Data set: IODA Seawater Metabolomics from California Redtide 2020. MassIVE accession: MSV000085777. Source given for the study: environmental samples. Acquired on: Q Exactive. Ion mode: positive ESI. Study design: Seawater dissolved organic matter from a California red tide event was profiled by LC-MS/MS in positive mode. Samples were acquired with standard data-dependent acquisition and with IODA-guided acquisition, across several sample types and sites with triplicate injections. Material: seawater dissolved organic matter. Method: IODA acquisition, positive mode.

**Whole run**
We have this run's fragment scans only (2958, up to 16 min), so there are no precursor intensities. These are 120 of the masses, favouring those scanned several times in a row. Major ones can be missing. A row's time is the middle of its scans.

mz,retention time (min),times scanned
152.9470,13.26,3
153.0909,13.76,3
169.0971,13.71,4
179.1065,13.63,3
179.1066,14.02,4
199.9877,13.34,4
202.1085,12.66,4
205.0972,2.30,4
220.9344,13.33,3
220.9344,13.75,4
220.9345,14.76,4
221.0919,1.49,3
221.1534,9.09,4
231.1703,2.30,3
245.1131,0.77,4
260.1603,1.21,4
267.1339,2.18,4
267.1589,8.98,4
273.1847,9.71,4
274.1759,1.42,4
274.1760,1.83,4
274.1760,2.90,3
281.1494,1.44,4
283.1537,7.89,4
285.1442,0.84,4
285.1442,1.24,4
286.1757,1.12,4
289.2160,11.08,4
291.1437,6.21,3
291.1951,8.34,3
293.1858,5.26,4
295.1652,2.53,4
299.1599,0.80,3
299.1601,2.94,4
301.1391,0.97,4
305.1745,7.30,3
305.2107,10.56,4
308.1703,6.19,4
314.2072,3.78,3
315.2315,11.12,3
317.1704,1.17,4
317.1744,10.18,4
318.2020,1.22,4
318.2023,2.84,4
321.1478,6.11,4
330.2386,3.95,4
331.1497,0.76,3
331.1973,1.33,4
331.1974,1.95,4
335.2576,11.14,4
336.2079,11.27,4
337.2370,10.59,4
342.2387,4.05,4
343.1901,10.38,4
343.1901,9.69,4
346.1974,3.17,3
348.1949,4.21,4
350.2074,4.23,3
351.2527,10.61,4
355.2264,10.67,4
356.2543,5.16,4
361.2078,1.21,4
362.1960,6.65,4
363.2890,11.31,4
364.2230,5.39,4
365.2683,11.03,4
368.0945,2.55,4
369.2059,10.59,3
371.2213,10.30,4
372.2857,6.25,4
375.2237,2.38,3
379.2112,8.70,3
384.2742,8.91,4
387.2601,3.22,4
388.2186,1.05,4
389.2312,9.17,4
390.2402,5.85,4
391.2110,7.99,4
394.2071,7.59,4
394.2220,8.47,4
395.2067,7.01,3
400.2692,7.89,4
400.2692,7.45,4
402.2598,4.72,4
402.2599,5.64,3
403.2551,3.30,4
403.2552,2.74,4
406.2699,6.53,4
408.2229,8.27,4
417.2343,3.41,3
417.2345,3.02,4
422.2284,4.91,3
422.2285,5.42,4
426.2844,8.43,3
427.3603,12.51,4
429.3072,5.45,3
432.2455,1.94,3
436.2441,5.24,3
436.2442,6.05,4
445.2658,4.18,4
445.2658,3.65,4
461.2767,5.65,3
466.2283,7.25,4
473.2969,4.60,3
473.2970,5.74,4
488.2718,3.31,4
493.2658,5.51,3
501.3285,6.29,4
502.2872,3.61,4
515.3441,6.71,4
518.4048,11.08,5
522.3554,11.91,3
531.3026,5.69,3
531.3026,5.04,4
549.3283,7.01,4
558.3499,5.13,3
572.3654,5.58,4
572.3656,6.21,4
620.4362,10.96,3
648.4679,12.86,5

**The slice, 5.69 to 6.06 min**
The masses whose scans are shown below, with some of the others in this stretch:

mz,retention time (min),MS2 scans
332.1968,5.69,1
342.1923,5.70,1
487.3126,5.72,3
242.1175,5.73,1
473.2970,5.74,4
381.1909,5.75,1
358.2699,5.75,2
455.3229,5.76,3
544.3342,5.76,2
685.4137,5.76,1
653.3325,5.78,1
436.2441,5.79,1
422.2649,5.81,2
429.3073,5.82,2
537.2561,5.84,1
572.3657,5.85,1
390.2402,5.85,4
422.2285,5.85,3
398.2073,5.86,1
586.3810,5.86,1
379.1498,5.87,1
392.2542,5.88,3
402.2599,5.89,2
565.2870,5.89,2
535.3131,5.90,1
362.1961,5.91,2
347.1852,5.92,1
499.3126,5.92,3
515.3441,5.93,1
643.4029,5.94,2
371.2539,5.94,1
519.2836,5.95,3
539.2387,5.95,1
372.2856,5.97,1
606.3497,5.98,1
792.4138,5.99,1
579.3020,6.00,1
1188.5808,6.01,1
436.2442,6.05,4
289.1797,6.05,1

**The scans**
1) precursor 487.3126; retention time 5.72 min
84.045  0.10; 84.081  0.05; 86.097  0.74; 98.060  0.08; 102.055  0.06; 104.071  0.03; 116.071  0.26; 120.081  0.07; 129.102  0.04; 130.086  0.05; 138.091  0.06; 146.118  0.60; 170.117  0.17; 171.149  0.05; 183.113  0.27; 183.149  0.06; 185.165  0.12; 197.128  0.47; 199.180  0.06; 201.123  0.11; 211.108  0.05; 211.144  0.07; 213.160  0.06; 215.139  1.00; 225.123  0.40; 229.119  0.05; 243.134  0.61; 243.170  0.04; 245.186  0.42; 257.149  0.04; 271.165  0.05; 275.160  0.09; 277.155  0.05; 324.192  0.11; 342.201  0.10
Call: Ion C23H43N4O7+, likely [M+H]+ of C23H42N4O7; structure open.
Assigned peaks: 84.045 = C4H6NO+ | 84.081 = C5H10N+ | 86.097 = C5H12N+ | 98.060 = C5H8NO+ | 102.055 = C4H8NO2+ | 116.071 = C5H10NO2+ | 120.081 = C8H10N+ | 130.086 = C6H12NO2+ | 138.091 = C8H12NO+ | 146.118 = C7H16NO2+ | 170.117 = C9H16NO2+ | 171.149 = C9H19N2O+ | 183.113 = C9H15N2O2+ | 183.149 = C10H19N2O+ | 185.165 = C10H21N2O+ | 197.128 = C10H17N2O2+ | 199.180 = C11H23N2O+ | 201.123 = C9H17N2O3+ | 211.108 = C10H15N2O3+ | 211.144 = C11H19N2O2+ | 213.160 = C11H21N2O2+ | 215.139 = C10H19N2O3+ | 225.123 = C11H17N2O3+ | 229.119 = C10H17N2O4+ | 243.134 = C11H19N2O4+ | 245.186 = C12H25N2O3+ | 271.165 = C13H23N2O4+ | 275.160 = C12H23N2O5+ | 324.192 = C16H26N3O4+ (C7H17NO3 lost)

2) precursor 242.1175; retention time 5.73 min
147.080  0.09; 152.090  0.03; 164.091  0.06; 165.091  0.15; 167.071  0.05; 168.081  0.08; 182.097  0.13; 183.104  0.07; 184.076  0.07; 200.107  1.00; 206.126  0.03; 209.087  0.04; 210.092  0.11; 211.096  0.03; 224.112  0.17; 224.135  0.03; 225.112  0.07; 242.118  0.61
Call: Ion C15H16NO2+, likely [M+H]+ of C15H15NO2; structure open.
Assigned peaks: 147.080 = C10H11O+ (C5H5NO lost) | 165.091 = C10H13O2+ (C5H3N lost) | 168.081 = C12H10N+ (C3H6O2 lost) | 182.097 = C13H12N+ (C2H4O2 lost) | 184.076 = C12H10NO+ (C3H6O lost) | 200.107 = C13H14NO+ (C2H2O lost) | 210.092 = C14H12NO+ (CH4O lost) | 242.118 = C15H16NO2+ precursor
Chance of each structure for C15H15NO2 [M+H]+: N-[4-(4-methoxyphenyl)phenyl]acetamide, COc1ccc(-c2ccc(NC(C)=O)cc2)cc1: 0.38 | none of these: 0.62

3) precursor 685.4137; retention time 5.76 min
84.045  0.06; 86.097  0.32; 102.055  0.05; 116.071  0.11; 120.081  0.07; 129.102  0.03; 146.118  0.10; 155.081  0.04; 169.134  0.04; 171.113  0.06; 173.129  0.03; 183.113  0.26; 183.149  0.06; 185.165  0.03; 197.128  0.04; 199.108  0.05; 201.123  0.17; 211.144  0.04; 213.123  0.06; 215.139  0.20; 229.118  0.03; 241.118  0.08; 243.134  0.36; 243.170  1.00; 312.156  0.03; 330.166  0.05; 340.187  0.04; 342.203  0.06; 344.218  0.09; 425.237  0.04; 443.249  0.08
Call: By mass alone: 171.113 C8H15N2O2+, 146.118 C7H16NO2+, 120.081 C8H10N+, 116.071 C5H10NO2+, 86.097 C5H12N+, 84.045 C4H6NO+.

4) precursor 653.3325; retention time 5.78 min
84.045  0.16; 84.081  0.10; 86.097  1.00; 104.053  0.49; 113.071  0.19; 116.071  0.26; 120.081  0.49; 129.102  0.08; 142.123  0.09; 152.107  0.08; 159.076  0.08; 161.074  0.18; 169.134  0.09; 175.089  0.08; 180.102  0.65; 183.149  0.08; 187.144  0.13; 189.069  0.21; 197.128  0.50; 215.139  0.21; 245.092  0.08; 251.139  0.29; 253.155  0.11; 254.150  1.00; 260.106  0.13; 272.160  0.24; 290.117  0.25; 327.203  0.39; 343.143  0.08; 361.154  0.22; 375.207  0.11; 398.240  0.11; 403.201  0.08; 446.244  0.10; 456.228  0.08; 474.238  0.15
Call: By mass alone: 169.134 C9H17N2O+, 159.076 C6H11N2O3+, 152.107 C9H14NO+, 142.123 C8H16NO+, 129.102 C6H13N2O+, 120.081 C8H10N+, 116.071 C5H10NO2+, 113.071 C5H9N2O+, 86.097 C5H12N+, 84.081 C5H10N+, 84.045 C4H6NO+.

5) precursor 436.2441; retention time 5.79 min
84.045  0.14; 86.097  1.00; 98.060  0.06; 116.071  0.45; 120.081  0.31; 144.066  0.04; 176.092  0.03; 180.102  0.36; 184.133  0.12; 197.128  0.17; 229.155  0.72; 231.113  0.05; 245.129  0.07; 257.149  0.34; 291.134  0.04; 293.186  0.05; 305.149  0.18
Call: Ion C22H34N3O6+, likely [M+H]+ of C22H33N3O6; structure open.
Assigned peaks: 84.045 = C4H6NO+ | 86.097 = C5H12N+ | 98.060 = C5H8NO+ | 116.071 = C5H10NO2+ | 120.081 = C8H10N+ | 180.102 = C10H14NO2+ | 184.133 = C10H18NO2+ | 197.128 = C10H17N2O2+ | 229.155 = C11H21N2O3+ | 231.113 = C13H15N2O2+ | 245.129 = C14H17N2O2+ (C8H17NO4 lost) | 257.149 = C12H21N2O4+ (C10H13NO2 lost) | 293.186 = C16H25N2O3+ (C6H9NO3 lost) | 305.149 = C16H21N2O4+ (C6H13NO2 lost)

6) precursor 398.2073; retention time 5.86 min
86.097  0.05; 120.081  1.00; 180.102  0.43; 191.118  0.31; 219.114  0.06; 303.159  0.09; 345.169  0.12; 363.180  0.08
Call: Ion C22H28N3O4+, likely [M+H]+ of C22H27N3O4; structure open. Likely class: Polypeptides.
Assigned peaks: 86.097 = C5H12N+ | 120.081 = C8H10N+ | 180.102 = C10H14NO2+ | 191.118 = C11H15N2O+ | 219.114 = C12H15N2O2+ (C10H13NO2 lost) | 303.159 = C18H23O4+ (C4H5N3 lost) | 345.169 = C18H23N3O4+•
Chance of each structure for C22H27N3O4 [M+H]+: COC(=O)C(Cc1ccccc1)NC(=O)C(Cc1ccccc1)NC(=O)C(C)N (in silico): 0.16 | COC(=O)C(Cc1ccccc1)NC(=O)C(C)NC(=O)C(N)Cc1ccccc1 (in silico): 0.05 | none of these: 0.79

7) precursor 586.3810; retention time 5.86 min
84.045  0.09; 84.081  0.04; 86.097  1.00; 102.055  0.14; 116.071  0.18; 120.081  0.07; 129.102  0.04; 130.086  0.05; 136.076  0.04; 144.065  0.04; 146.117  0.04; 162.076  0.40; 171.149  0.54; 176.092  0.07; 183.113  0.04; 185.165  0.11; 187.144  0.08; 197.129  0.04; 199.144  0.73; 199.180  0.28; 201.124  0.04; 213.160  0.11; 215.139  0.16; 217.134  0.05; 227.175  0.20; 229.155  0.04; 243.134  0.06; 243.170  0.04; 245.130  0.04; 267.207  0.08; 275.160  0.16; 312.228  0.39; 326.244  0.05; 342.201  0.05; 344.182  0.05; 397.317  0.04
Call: Ion C28H52N5O8+, likely [M+H]+ of C28H51N5O8; structure open. Likely class: Carboxylic acids and derivatives.
Assigned peaks: 84.045 = C4H6NO+ | 86.097 = C5H12N+ | 102.055 = C4H8NO2+ | 116.071 = C5H10NO2+ | 120.081 = C8H10N+ | 130.086 = C6H12NO2+ | 144.065 = C6H10NO3+ | 162.076 = C6H12NO4+ | 171.149 = C9H19N2O+ | 176.092 = C7H14NO4+ | 183.113 = C9H15N2O2+ | 185.165 = C10H21N2O+ | 187.144 = C9H19N2O2+ | 199.144 = C10H19N2O2+ | 199.180 = C11H23N2O+ | 201.124 = C9H17N2O3+ | 213.160 = C11H21N2O2+ | 215.139 = C10H19N2O3+ | 217.134 = C13H17N2O+ | 227.175 = C12H23N2O2+ | 229.155 = C11H21N2O3+ | 243.134 = C11H19N2O4+ | 243.170 = C12H23N2O3+ | 267.207 = C15H27N2O2+ | 275.160 = C12H23N2O5+ | 312.228 = C16H30N3O3+ | 326.244 = C17H32N3O3+ | 344.182 = C15H26N3O6+ | 397.317 = C21H41N4O3+ (C7H11NO5 lost)

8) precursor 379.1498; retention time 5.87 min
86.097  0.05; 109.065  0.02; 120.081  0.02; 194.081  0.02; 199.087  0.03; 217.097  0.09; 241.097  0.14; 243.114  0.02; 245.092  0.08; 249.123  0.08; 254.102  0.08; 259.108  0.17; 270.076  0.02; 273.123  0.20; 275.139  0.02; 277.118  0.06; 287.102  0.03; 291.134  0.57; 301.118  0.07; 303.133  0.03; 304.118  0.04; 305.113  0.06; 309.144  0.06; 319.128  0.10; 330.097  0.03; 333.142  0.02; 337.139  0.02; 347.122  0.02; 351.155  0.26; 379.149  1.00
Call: Best ion formula, uncertain: C18H23N2O7+.
Assigned peaks: 86.097 = C5H12N+ | 199.087 = C12H11N2O+ (C6H12O6 lost) | 217.097 = C12H13N2O2+ (C6H10O5 lost) | 241.097 = C14H13N2O2+ (C4H10O5 lost) | 245.092 = C13H13N2O3+ (C5H10O4 lost) | 249.123 = C13H17N2O3+ (C5H6O4 lost) | 254.102 = C12H16NO5+ (C6H7NO2 lost) | 259.108 = C14H15N2O3+ (C4H8O4 lost) | 273.123 = C15H17N2O3+ (C3H6O4 lost) | 277.118 = C14H17N2O4+ (C4H6O3 lost) | 287.102 = C15H15N2O4+ (C3H8O3 lost) | 291.134 = C15H19N2O4+ (C3H4O3 lost) | 303.133 = C16H19N2O4+ (C2H4O3 lost) | 304.118 = C16H18NO5+ (C2H5NO2 lost) | 305.113 = C15H17N2O5+ (C3H6O2 lost) | 309.144 = C15H21N2O5+ (C3H2O2 lost) | 319.128 = C16H19N2O5+ (C2H4O2 lost) | 330.097 = C17H16NO6+ | 351.155 = C17H23N2O6+ (CO lost) | 379.149 = C18H23N2O7+ precursor

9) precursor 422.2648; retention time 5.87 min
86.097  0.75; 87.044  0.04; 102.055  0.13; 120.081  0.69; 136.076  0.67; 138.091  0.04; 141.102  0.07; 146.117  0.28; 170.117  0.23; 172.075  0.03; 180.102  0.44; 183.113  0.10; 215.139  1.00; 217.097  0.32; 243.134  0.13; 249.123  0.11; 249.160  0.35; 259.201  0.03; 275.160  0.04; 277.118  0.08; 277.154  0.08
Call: Ion C22H36N3O5+, likely [M+H]+ of C22H35N3O5; structure open.
Assigned peaks: 86.097 = C5H12N+ | 102.055 = C4H8NO2+ | 120.081 = C8H10N+ | 136.076 = C8H10NO+ | 141.102 = C7H13N2O+ | 146.117 = C7H16NO2+ | 170.117 = C9H16NO2+ | 180.102 = C10H14NO2+ | 183.113 = C9H15N2O2+ | 215.139 = C10H19N2O3+ | 217.097 = C12H13N2O2+ | 243.134 = C11H19N2O4+ (C11H17NO lost) | 249.123 = C13H17N2O3+ (C9H19NO2 lost) | 249.160 = C14H21N2O2+ (C8H15NO3 lost) | 275.160 = C12H23N2O5+ (C10H13N lost) | 277.118 = C14H17N2O4+ (C8H19NO lost) | 277.154 = C15H21N2O3+ (C7H15NO2 lost)

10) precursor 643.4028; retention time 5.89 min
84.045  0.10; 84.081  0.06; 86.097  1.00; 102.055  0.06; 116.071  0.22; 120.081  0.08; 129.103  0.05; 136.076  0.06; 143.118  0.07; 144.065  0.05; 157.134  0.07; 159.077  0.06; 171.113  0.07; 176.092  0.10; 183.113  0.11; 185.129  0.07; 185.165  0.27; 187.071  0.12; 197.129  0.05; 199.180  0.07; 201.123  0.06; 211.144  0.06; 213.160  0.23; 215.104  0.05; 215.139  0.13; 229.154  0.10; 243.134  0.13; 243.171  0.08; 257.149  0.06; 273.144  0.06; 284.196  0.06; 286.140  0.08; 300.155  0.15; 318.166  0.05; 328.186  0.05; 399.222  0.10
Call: Ion C30H55N6O9+, likely [M+H]+ of C30H54N6O9; structure open. Likely class: Carboxylic acids and derivatives. A better scan would help confirm this.
Assigned peaks: 84.045 = C4H6NO+ | 84.081 = C5H10N+ | 86.097 = C5H12N+ | 102.055 = C4H8NO2+ | 116.071 = C5H10NO2+ | 120.081 = C8H10N+ | 129.103 = C6H13N2O+ | 136.076 = C8H10NO+ | 143.118 = C7H15N2O+ | 144.065 = C6H10NO3+ | 157.134 = C8H17N2O+ | 159.077 = C6H11N2O3+ | 171.113 = C8H15N2O2+ | 176.092 = C7H14NO4+ | 183.113 = C9H15N2O2+ | 185.129 = C9H17N2O2+ | 185.165 = C10H21N2O+ | 187.071 = C7H11N2O4+ | 197.129 = C10H17N2O2+ | 199.180 = C11H23N2O+ | 201.123 = C9H17N2O3+ | 211.144 = C11H19N2O2+ | 213.160 = C11H21N2O2+ | 215.139 = C10H19N2O3+ | 229.154 = C11H21N2O3+ | 243.134 = C11H19N2O4+ | 243.171 = C12H23N2O3+ | 257.149 = C12H21N2O4+ | 273.144 = C12H21N2O5+ | 284.196 = C14H26N3O3+ | 286.140 = C12H20N3O5+ | 300.155 = C13H22N3O5+ | 318.166 = C13H24N3O6+ | 328.186 = C15H26N3O5+

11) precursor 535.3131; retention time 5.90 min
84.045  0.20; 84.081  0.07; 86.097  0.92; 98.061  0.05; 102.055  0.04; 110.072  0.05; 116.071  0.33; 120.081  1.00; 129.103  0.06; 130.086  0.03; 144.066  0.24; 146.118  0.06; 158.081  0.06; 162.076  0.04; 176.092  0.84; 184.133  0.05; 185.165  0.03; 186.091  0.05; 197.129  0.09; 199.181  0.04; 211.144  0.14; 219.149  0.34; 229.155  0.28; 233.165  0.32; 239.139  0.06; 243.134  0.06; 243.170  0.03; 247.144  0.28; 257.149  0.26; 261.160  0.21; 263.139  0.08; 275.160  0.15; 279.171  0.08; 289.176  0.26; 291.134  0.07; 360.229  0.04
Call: By mass alone: 158.081 C7H12NO3+, 146.118 C7H16NO2+, 144.066 C6H10NO3+, 129.103 C6H13N2O+, 120.081 C8H10N+, 116.071 C5H10NO2+, 98.061 C5H8NO+, 86.097 C5H12N+, 84.045 C4H6NO+.

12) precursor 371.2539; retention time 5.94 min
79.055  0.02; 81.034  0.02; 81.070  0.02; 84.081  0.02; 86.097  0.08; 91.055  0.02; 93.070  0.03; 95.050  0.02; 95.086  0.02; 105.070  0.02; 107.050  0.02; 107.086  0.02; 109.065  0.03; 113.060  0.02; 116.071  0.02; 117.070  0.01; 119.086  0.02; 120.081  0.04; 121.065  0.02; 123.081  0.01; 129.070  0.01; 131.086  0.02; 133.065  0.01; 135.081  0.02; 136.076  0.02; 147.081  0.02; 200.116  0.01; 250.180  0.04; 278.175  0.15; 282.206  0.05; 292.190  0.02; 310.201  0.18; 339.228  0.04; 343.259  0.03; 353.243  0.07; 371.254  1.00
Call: The ion is C19H35N2O5+.
Assigned peaks: 79.055 = C6H7+ | 81.034 = C5H5O+ | 81.070 = C6H9+ | 84.081 = C5H10N+ | 86.097 = C5H12N+ | 91.055 = C7H7+ | 93.070 = C7H9+ | 95.050 = C6H7O+ | 95.086 = C7H11+ | 105.070 = C8H9+ | 107.050 = C7H7O+ | 107.086 = C8H11+ | 109.065 = C7H9O+ | 113.060 = C6H9O2+ | 116.071 = C5H10NO2+ | 117.070 = C9H9+ | 119.086 = C9H11+ | 120.081 = C8H10N+ | 121.065 = C8H9O+ | 123.081 = C8H11O+ | 129.070 = C10H9+ | 131.086 = C10H11+ | 133.065 = C9H9O+ | 135.081 = C9H11O+ | 136.076 = C8H10NO+ | 147.081 = C10H11O+ | 250.180 = C15H24NO2+ (C4H11NO3 lost) | 278.175 = C16H24NO3+ | 282.206 = C16H28NO3+ (C3H7NO2 lost) | 292.190 = C17H26NO3+ | 310.201 = C17H28NO4+ (C2H7NO lost) | 339.228 = C18H31N2O4+ (CH4O lost) | 343.259 = C18H35N2O4+ (CO lost) | 353.243 = C19H33N2O4+ (H2O lost) | 371.254 = C19H35N2O5+ precursor

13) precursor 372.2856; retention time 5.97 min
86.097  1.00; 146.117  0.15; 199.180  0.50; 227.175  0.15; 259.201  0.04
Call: Ion C19H38N3O4+, likely [M+H]+ of C19H37N3O4; structure open.
Assigned peaks: 86.097 = C5H12N+ | 146.117 = C7H16NO2+ | 199.180 = C11H23N2O+ (C8H15NO3 lost) | 227.175 = C12H23N2O2+ (C7H15NO2 lost) | 259.201 = C13H27N2O3+ (C6H11NO lost)

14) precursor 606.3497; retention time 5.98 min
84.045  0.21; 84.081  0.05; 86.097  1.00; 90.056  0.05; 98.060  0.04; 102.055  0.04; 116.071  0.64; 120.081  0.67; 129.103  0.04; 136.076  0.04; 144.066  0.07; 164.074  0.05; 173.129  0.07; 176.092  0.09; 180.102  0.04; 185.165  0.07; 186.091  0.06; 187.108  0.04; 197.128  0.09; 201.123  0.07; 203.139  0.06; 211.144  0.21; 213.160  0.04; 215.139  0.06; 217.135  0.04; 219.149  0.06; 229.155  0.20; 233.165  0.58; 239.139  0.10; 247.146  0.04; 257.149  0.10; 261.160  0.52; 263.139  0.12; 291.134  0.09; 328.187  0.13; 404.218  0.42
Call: Ion C30H48N5O8+, likely [M+H]+ of C30H47N5O8; structure open.
Assigned peaks: 84.045 = C4H6NO+ | 84.081 = C5H10N+ | 86.097 = C5H12N+ | 90.056 = C3H8NO2+ | 102.055 = C4H8NO2+ | 116.071 = C5H10NO2+ | 120.081 = C8H10N+ | 129.103 = C6H13N2O+ | 136.076 = C8H10NO+ | 144.066 = C6H10NO3+ | 173.129 = C8H17N2O2+ | 176.092 = C7H14NO4+ | 180.102 = C10H14NO2+ | 185.165 = C10H21N2O+ | 186.091 = C12H12NO+ | 197.128 = C10H17N2O2+ | 201.123 = C9H17N2O3+ | 203.139 = C9H19N2O3+ | 211.144 = C11H19N2O2+ | 213.160 = C11H21N2O2+ | 215.139 = C10H19N2O3+ | 219.149 = C13H19N2O+ | 229.155 = C11H21N2O3+ | 233.165 = C14H21N2O+ | 239.139 = C12H19N2O3+ | 257.149 = C12H21N2O4+ | 261.160 = C15H21N2O2+ | 263.139 = C14H19N2O3+ | 291.134 = C15H19N2O4+ | 328.187 = C15H26N3O5+ | 404.218 = C21H30N3O5+

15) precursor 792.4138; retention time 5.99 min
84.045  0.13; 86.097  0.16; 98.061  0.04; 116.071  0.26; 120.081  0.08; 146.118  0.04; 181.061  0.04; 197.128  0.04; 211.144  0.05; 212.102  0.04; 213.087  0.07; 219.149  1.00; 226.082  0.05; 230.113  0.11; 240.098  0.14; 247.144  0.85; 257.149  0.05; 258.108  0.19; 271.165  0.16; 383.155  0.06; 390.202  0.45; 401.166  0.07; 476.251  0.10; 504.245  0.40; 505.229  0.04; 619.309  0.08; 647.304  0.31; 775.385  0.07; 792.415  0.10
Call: Ion C37H58N7O12+, likely [M+H]+ of C37H57N7O12; structure open.
Assigned peaks: 84.045 = C4H6NO+ | 86.097 = C5H12N+ | 98.061 = C5H8NO+ | 116.071 = C5H10NO2+ | 120.081 = C8H10N+ | 197.128 = C10H17N2O2+ | 211.144 = C11H19N2O2+ | 213.087 = C9H13N2O4+ | 219.149 = C13H19N2O+ | 226.082 = C9H12N3O4+ | 230.113 = C9H16N3O4+ | 240.098 = C10H14N3O4+ | 247.144 = C14H19N2O2+ | 257.149 = C12H21N2O4+ | 258.108 = C10H16N3O5+ | 271.165 = C13H23N2O4+ | 390.202 = C20H28N3O5+ | 619.309 = C29H43N6O9+ (C8H15NO3 lost) | 647.304 = C30H43N6O10+ (C7H15NO2 lost) | 792.415 = C37H58N7O12+ precursor

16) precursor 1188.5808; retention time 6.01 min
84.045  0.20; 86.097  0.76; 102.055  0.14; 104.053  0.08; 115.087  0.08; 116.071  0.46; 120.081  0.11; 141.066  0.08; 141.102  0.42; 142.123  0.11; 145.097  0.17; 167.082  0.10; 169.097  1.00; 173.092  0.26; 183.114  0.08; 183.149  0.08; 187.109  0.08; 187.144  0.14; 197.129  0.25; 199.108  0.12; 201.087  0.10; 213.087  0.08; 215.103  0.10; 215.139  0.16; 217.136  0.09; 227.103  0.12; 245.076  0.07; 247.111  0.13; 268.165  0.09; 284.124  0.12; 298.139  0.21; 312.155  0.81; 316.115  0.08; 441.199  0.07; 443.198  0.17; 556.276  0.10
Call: By mass alone: 173.092 C7H13N2O3+, 169.097 C8H13N2O2+, 167.082 C8H11N2O2+, 145.097 C6H13N2O2+, 142.123 C8H16NO+, 141.102 C7H13N2O+, 141.066 C6H9N2O2+, 120.081 C8H10N+, 116.071 C5H10NO2+, 115.087 C5H11N2O+, 102.055 C4H8NO2+, 86.097 C5H12N+, 84.045 C4H6NO+.

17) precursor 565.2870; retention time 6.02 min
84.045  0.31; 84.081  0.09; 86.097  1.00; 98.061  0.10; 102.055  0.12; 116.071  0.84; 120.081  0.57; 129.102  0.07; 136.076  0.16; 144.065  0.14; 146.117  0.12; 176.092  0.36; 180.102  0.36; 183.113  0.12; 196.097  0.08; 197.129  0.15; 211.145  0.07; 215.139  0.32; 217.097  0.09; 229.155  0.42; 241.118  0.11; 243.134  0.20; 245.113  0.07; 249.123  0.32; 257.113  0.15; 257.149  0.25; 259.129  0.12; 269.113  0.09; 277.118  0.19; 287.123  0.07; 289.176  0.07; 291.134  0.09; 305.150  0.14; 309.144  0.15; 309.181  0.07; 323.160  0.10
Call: Ion C27H41N4O9+, likely [M+H]+ of C27H40N4O9; structure open.
Assigned peaks: 84.045 = C4H6NO+ | 84.081 = C5H10N+ | 86.097 = C5H12N+ | 98.061 = C5H8NO+ | 102.055 = C4H8NO2+ | 116.071 = C5H10NO2+ | 120.081 = C8H10N+ | 129.102 = C6H13N2O+ | 136.076 = C8H10NO+ | 144.065 = C6H10NO3+ | 146.117 = C7H16NO2+ | 176.092 = C7H14NO4+ | 180.102 = C10H14NO2+ | 183.113 = C9H15N2O2+ | 196.097 = C10H14NO3+ | 197.129 = C10H17N2O2+ | 211.145 = C11H19N2O2+ | 215.139 = C10H19N2O3+ | 217.097 = C12H13N2O2+ | 229.155 = C11H21N2O3+ | 241.118 = C11H17N2O4+ | 243.134 = C11H19N2O4+ | 245.113 = C10H17N2O5+ | 249.123 = C13H17N2O3+ | 257.113 = C11H17N2O5+ | 257.149 = C12H21N2O4+ | 259.129 = C11H19N2O5+ | 269.113 = C12H17N2O5+ | 277.118 = C14H17N2O4+ | 287.123 = C12H19N2O6+ | 289.176 = C13H25N2O5+ | 291.134 = C15H19N2O4+ | 305.150 = C16H21N2O4+ | 309.144 = C15H21N2O5+ | 309.181 = C16H25N2O4+ | 323.160 = C16H23N2O5+

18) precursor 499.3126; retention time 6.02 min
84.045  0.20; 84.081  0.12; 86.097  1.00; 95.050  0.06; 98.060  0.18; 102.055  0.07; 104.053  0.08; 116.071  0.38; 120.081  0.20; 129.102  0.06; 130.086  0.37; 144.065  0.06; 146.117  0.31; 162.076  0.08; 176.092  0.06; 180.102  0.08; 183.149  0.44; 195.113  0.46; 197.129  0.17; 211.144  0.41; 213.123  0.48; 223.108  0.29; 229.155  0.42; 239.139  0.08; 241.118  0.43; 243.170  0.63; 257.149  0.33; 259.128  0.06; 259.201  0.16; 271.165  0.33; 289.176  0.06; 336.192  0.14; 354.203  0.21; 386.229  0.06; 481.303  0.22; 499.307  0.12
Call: Best ion formula, uncertain: C24H43N4O7+.
Assigned peaks: 84.045 = C4H6NO+ | 84.081 = C5H10N+ | 86.097 = C5H12N+ | 95.050 = C6H7O+ | 98.060 = C5H8NO+ | 102.055 = C4H8NO2+ | 116.071 = C5H10NO2+ | 120.081 = C8H10N+ | 129.102 = C6H13N2O+ | 130.086 = C6H12NO2+ | 144.065 = C6H10NO3+ | 146.117 = C7H16NO2+ | 162.076 = C6H12NO4+ | 176.092 = C7H14NO4+ | 180.102 = C10H14NO2+ | 183.149 = C10H19N2O+ | 195.113 = C10H15N2O2+ | 197.129 = C10H17N2O2+ | 211.144 = C11H19N2O2+ | 213.123 = C10H17N2O3+ | 223.108 = C11H15N2O3+ | 229.155 = C11H21N2O3+ | 239.139 = C12H19N2O3+ | 241.118 = C11H17N2O4+ | 243.170 = C12H23N2O3+ | 257.149 = C12H21N2O4+ | 259.128 = C11H19N2O5+ | 259.201 = C13H27N2O3+ | 271.165 = C13H23N2O4+ | 289.176 = C13H25N2O5+ | 336.192 = C17H26N3O4+ (C7H17NO3 lost) | 354.203 = C17H28N3O5+ (C7H15NO2 lost) | 386.229 = C18H32N3O6+ (C6H11NO lost) | 481.303 = C24H41N4O6+ (H2O lost)

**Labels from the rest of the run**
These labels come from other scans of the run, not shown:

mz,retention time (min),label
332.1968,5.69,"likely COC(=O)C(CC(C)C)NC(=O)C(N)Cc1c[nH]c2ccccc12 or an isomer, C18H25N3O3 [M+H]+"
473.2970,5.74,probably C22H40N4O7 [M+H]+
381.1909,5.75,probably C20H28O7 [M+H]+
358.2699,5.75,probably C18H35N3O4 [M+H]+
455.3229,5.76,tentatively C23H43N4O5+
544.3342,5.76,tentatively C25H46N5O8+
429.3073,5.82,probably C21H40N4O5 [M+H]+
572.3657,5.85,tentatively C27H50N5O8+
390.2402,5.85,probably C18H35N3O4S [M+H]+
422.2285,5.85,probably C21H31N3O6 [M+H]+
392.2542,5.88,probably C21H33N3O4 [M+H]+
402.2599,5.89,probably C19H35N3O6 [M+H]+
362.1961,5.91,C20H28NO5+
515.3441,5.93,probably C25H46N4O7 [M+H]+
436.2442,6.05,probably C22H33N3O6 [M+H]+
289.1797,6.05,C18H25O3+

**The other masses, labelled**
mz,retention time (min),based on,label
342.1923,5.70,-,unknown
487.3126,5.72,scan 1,probably C23H42N4O7 [M+H]+
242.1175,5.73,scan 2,probably C15H15NO2 [M+H]+
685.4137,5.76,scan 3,unknown
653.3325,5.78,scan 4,unknown
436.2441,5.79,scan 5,probably C22H33N3O6 [M+H]+
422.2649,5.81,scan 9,probably C22H35N3O5 [M+H]+
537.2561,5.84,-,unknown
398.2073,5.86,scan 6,probably C22H27N3O4 [M+H]+
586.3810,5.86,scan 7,probably C28H51N5O8 [M+H]+
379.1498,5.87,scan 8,tentatively C18H23N2O7+
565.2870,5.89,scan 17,probably C27H40N4O9 [M+H]+
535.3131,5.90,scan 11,unknown
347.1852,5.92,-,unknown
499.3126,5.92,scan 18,tentatively C24H43N4O7+
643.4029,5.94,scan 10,probably C30H54N6O9 [M+H]+
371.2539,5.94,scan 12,C19H35N2O5+
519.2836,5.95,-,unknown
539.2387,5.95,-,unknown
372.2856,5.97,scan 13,probably C19H37N3O4 [M+H]+
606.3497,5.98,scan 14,probably C30H47N5O8 [M+H]+
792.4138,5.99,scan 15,probably C37H57N7O12 [M+H]+
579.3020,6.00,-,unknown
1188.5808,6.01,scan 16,unknown